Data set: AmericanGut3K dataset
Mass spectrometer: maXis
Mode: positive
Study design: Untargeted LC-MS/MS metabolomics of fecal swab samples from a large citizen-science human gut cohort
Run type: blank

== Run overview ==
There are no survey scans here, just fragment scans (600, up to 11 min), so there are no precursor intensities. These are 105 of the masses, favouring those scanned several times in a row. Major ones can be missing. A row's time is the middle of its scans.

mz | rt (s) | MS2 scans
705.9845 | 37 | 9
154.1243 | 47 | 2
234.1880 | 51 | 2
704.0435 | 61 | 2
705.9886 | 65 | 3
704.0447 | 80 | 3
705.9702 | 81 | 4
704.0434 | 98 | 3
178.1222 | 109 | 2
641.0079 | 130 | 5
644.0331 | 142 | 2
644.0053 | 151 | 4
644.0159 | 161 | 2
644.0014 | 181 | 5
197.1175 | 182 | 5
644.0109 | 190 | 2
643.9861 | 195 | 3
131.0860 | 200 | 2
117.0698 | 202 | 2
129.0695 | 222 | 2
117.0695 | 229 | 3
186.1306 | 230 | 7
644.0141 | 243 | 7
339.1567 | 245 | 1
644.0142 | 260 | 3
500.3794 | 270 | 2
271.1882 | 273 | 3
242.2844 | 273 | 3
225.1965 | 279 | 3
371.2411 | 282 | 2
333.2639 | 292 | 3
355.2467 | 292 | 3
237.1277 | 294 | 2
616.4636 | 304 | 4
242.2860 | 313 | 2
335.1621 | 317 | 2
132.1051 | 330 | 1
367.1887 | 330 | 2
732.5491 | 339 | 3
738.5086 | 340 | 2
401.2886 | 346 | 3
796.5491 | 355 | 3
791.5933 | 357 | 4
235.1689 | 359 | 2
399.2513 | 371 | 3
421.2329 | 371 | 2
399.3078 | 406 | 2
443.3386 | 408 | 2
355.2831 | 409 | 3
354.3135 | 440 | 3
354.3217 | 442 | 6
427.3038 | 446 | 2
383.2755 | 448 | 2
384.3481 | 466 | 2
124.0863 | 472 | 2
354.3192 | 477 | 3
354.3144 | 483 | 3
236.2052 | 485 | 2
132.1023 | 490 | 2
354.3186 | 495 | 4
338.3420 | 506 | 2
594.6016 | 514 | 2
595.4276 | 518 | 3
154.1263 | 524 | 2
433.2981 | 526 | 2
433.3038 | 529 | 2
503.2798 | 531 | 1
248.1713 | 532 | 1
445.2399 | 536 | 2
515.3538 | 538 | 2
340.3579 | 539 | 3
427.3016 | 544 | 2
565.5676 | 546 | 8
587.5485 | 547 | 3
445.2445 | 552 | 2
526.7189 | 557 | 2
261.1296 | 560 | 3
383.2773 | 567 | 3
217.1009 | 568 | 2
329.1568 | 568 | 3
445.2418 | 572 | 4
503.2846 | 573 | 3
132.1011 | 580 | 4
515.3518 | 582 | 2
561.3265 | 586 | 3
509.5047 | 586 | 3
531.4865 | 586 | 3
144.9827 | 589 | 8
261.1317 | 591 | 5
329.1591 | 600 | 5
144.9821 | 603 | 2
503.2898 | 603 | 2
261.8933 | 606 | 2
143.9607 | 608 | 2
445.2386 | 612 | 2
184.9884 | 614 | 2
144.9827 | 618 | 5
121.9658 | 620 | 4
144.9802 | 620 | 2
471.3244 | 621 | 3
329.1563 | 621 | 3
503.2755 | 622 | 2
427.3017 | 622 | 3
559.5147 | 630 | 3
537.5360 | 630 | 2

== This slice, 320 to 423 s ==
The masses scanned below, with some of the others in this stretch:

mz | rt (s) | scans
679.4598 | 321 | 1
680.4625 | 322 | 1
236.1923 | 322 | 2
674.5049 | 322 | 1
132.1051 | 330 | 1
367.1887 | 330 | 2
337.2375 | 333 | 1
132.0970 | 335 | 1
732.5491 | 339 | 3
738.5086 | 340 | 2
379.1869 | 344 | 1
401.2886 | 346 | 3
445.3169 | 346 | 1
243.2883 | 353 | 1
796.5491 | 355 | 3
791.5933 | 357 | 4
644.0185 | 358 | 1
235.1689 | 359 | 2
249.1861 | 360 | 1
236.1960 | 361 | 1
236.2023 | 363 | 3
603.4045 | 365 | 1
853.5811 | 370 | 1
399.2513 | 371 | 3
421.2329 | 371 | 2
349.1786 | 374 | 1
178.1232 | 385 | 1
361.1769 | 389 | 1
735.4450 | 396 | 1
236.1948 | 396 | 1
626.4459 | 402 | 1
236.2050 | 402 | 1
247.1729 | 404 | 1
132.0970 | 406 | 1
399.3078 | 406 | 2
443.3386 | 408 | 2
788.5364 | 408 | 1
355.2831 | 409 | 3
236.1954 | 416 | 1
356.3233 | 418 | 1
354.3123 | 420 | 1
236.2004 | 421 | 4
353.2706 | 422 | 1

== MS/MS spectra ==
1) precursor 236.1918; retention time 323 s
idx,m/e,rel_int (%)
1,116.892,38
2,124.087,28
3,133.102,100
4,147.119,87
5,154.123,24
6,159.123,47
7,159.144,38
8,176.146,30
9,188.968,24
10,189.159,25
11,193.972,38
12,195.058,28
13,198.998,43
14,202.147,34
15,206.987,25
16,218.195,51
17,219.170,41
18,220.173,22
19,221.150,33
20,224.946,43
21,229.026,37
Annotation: Not annotated.

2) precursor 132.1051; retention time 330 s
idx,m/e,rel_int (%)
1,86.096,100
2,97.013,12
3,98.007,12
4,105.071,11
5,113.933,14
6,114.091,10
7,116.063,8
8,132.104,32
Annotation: No confident match or formula.

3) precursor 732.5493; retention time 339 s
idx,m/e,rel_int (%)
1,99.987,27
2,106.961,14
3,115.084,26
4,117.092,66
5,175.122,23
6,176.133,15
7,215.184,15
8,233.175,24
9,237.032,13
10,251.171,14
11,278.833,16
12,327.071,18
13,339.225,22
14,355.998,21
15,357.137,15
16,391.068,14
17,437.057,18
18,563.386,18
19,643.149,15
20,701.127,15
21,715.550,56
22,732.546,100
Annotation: Ion formula probably C36H78NO13+. This scan alone may not settle the call.

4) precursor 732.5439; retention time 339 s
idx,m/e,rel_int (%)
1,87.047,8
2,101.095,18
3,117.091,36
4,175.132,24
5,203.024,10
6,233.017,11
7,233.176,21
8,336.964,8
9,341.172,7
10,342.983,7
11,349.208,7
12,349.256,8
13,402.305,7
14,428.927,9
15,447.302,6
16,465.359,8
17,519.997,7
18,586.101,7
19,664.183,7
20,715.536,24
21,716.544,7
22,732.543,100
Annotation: Ion formula probably C36H78NO13+. This scan alone may not settle the call.

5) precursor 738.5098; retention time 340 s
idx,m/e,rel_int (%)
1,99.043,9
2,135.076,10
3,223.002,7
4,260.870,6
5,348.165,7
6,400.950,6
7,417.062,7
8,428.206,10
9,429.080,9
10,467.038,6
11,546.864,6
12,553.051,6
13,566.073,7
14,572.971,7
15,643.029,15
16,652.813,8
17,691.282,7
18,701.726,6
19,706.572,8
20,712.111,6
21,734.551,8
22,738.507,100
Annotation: Ion formula probably C41H73NO8P+. This scan alone may not settle the call.

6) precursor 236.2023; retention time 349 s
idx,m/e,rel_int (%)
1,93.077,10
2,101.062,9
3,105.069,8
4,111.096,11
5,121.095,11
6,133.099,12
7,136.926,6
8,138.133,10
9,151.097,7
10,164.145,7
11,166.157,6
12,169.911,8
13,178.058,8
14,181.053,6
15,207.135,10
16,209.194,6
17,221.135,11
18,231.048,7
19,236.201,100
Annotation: Ion formula probably C15H26NO+. This scan alone may not settle the call.

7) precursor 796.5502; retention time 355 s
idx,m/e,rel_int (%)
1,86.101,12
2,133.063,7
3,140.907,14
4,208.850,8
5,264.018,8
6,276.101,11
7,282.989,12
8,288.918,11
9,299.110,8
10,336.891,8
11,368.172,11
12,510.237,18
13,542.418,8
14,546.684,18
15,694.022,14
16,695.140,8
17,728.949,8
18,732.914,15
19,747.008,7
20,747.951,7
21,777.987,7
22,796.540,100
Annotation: Ion formula probably C42H80NNaO9P+. This ion alone may not settle the call.

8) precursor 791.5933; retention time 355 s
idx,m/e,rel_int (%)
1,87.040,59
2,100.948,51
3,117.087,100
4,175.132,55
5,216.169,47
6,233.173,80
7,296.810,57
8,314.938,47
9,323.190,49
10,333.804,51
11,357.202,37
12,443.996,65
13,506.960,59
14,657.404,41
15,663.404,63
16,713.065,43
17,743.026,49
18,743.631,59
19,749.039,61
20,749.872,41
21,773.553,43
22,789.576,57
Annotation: Ion formula probably C42H84N2O9P+. This scan alone may not settle the call.

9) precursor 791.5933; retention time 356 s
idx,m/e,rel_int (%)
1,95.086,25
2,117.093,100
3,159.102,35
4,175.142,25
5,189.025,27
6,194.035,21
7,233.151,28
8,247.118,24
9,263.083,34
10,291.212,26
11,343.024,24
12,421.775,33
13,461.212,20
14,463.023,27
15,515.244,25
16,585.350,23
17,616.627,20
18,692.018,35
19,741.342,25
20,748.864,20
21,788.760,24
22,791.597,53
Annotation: Ion formula probably C42H84N2O9P+. This scan alone may not settle the call.

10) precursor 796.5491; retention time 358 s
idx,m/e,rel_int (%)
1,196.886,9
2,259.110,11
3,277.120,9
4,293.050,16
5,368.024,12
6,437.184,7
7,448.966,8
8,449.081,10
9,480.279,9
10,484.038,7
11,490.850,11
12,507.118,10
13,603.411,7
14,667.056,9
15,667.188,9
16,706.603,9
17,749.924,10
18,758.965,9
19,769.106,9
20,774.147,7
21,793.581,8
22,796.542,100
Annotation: Ion formula probably C42H80NNaO9P+. This ion alone may not settle the call.

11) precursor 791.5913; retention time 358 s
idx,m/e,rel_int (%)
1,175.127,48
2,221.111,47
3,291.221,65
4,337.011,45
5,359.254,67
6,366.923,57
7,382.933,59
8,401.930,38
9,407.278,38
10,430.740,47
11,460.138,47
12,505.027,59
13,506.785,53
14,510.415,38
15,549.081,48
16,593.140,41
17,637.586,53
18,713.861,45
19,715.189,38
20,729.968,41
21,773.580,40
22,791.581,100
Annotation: Ion formula probably C42H84N2O9P+. This scan alone may not settle the call.

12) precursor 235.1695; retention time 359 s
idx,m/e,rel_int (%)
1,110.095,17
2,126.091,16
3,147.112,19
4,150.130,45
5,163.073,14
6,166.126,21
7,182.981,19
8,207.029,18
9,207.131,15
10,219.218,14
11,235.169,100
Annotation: The ion is C15H23O2+. This scan alone may not settle the call.

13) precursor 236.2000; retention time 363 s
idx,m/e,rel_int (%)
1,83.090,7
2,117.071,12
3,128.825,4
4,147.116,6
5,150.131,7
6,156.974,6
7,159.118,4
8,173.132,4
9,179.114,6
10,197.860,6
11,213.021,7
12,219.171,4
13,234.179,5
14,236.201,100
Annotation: Ion formula probably C15H26NO+.

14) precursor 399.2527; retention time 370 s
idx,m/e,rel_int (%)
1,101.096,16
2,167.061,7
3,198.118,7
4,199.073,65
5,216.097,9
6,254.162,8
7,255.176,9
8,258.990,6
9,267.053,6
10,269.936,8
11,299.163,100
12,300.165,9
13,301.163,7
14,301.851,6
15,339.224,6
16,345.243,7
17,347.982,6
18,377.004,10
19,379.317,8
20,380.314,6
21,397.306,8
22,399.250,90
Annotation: Tentatively Tri(butoxyethyl)phosphate, CCCCOCCOP(=O)(OCCOCCCC)OCCOCCCC or a related isomer (C18H39O7P, [M+H]+). Likely class: Organic phosphoric acids and derivatives.
Peak formulas, by exact mass:
399.250 = precursor
299.163 = C12H28O6P+
199.073 = C6H16O5P+
101.096 = C6H13O+
Possible structures for C18H39O7P [M+H]+ (probability):
Tri(butoxyethyl)phosphate, CCCCOCCOP(=O)(OCCOCCCC)OCCOCCCC 0.52
tris[1-(2-methylpropoxy)ethyl] phosphate, CC(C)COC(C)OP(=O)(OC(C)OCC(C)C)OC(C)OCC(C)C 0.07
none of these 0.41

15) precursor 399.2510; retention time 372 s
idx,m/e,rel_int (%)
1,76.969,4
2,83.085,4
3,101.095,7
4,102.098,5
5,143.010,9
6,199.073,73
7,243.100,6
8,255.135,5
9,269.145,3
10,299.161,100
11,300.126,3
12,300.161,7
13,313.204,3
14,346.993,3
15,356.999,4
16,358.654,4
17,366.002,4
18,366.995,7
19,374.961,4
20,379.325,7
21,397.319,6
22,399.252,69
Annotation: [M+H]+ of C18H39O7P; probably Tri(butoxyethyl)phosphate, CCCCOCCOP(=O)(OCCOCCCC)OCCOCCCC or a near isomer.
Peak formulas, by exact mass:
399.252 = precursor
299.161 = C12H28O6P+
255.135 = C10H24O5P+
199.073 = C6H16O5P+
143.010 = C2H8O5P+
Possible structures for C18H39O7P [M+H]+ (probability):
Tri(butoxyethyl)phosphate, CCCCOCCOP(=O)(OCCOCCCC)OCCOCCCC 0.61
tris[1-(2-methylpropoxy)ethyl] phosphate, CC(C)COC(C)OP(=O)(OC(C)OCC(C)C)OC(C)OCC(C)C 0.07
tris(1-propoxypropyl) phosphate, CCCOC(CC)OP(=O)(OC(CC)OCCC)OC(CC)OCCC 0.04
none of these 0.28

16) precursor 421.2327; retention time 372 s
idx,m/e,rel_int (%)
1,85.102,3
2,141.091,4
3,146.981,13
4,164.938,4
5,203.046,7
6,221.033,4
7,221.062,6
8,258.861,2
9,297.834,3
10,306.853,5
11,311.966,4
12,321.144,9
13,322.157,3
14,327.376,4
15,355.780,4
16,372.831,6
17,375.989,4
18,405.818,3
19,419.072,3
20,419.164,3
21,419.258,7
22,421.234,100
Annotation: Appears at about the same time as scan 15, and together they fit one molecule, C18H39O7P, as [M+H]+ there and [M+Na]+ here. Likely Tri(butoxyethyl)phosphate, CCCCOCCOP(=O)(OCCOCCCC)OCCOCCCC (C18H39O7P, [M+Na]+).

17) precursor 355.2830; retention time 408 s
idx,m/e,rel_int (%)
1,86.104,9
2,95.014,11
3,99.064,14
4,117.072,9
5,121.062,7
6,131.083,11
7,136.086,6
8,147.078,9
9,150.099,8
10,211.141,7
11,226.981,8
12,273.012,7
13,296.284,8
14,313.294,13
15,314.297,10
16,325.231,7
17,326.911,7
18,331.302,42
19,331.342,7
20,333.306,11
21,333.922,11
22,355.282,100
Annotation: Ion formula probably C21H39O4+. This scan alone may not settle the call.

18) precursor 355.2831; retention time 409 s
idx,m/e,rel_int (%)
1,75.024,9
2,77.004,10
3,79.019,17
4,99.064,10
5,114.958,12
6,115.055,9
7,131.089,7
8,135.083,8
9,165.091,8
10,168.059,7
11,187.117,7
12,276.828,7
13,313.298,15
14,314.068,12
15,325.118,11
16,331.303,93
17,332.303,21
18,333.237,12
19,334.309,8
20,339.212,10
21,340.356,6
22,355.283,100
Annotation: The ion is C21H39O4+. This scan alone may not settle the call. Much of the strong signal is not assigned to this ion.

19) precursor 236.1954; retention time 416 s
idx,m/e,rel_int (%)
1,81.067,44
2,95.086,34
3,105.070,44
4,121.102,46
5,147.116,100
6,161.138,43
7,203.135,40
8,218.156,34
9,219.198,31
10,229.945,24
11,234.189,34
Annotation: No annotation.

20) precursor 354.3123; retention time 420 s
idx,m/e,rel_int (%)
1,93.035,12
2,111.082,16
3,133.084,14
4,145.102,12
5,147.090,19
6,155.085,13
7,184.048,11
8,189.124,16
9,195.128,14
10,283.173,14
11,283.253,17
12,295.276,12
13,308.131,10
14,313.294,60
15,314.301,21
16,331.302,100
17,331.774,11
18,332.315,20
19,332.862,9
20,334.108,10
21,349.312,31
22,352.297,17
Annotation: Ion formula probably C23H41NNa+. This ion alone may not settle the call. Much of the strong signal is not assigned to this ion.

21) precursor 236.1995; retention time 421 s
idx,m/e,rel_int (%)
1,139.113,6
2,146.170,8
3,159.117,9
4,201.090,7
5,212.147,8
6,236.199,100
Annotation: Ion formula probably C15H26NO+. This scan alone may not settle the call.

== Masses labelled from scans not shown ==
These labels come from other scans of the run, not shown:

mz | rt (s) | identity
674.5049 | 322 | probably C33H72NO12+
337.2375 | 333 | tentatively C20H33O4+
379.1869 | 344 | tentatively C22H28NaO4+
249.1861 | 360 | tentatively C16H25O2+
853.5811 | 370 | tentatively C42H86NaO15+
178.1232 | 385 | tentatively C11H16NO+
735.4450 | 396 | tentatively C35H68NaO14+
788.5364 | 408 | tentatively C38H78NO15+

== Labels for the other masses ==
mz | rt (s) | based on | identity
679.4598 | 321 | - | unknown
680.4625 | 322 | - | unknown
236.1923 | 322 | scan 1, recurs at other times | unknown (perhaps background, or a peak's tail)
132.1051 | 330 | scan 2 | unknown
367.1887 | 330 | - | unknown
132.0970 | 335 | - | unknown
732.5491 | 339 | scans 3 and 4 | tentatively C36H78NO13+
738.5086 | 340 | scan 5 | tentatively C41H73NO8P+
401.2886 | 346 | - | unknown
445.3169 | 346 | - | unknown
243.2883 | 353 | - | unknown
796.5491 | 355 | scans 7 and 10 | tentatively C42H80NNaO9P+
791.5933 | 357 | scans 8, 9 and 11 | tentatively C42H84N2O9P+
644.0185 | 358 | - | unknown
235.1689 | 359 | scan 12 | probably C15H23O2+
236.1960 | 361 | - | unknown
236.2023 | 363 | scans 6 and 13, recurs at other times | tentatively C15H26NO+ (perhaps background, or a peak's tail)
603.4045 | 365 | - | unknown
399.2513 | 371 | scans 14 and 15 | likely Tri(butoxyethyl)phosphate or an isomer, C18H39O7P [M+H]+, usually a lab contaminant
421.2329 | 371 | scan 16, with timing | probably [M+Na]+ of the molecule that gives 399.2513 (likely Tri(butoxyethyl)phosphate or an isomer), usually a lab contaminant
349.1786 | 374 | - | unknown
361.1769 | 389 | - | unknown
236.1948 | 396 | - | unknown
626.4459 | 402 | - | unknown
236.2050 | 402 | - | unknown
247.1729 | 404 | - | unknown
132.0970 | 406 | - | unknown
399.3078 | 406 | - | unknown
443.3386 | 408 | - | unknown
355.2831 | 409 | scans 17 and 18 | tentatively C21H39O4+
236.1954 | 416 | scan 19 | unknown
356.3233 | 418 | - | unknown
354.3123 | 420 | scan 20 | tentatively C23H41NNa+ (the spectrum may be mixed)
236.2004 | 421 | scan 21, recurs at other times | tentatively C15H26NO+ (perhaps background, or a peak's tail)
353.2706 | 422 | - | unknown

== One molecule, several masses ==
- At 371 s, 2 masses probably come from one molecule, likely Tri(butoxyethyl)phosphate or an isomer (C18H39O7P), usually a lab contaminant: 399.2513 [M+H]+ and 421.2329 [M+Na]+.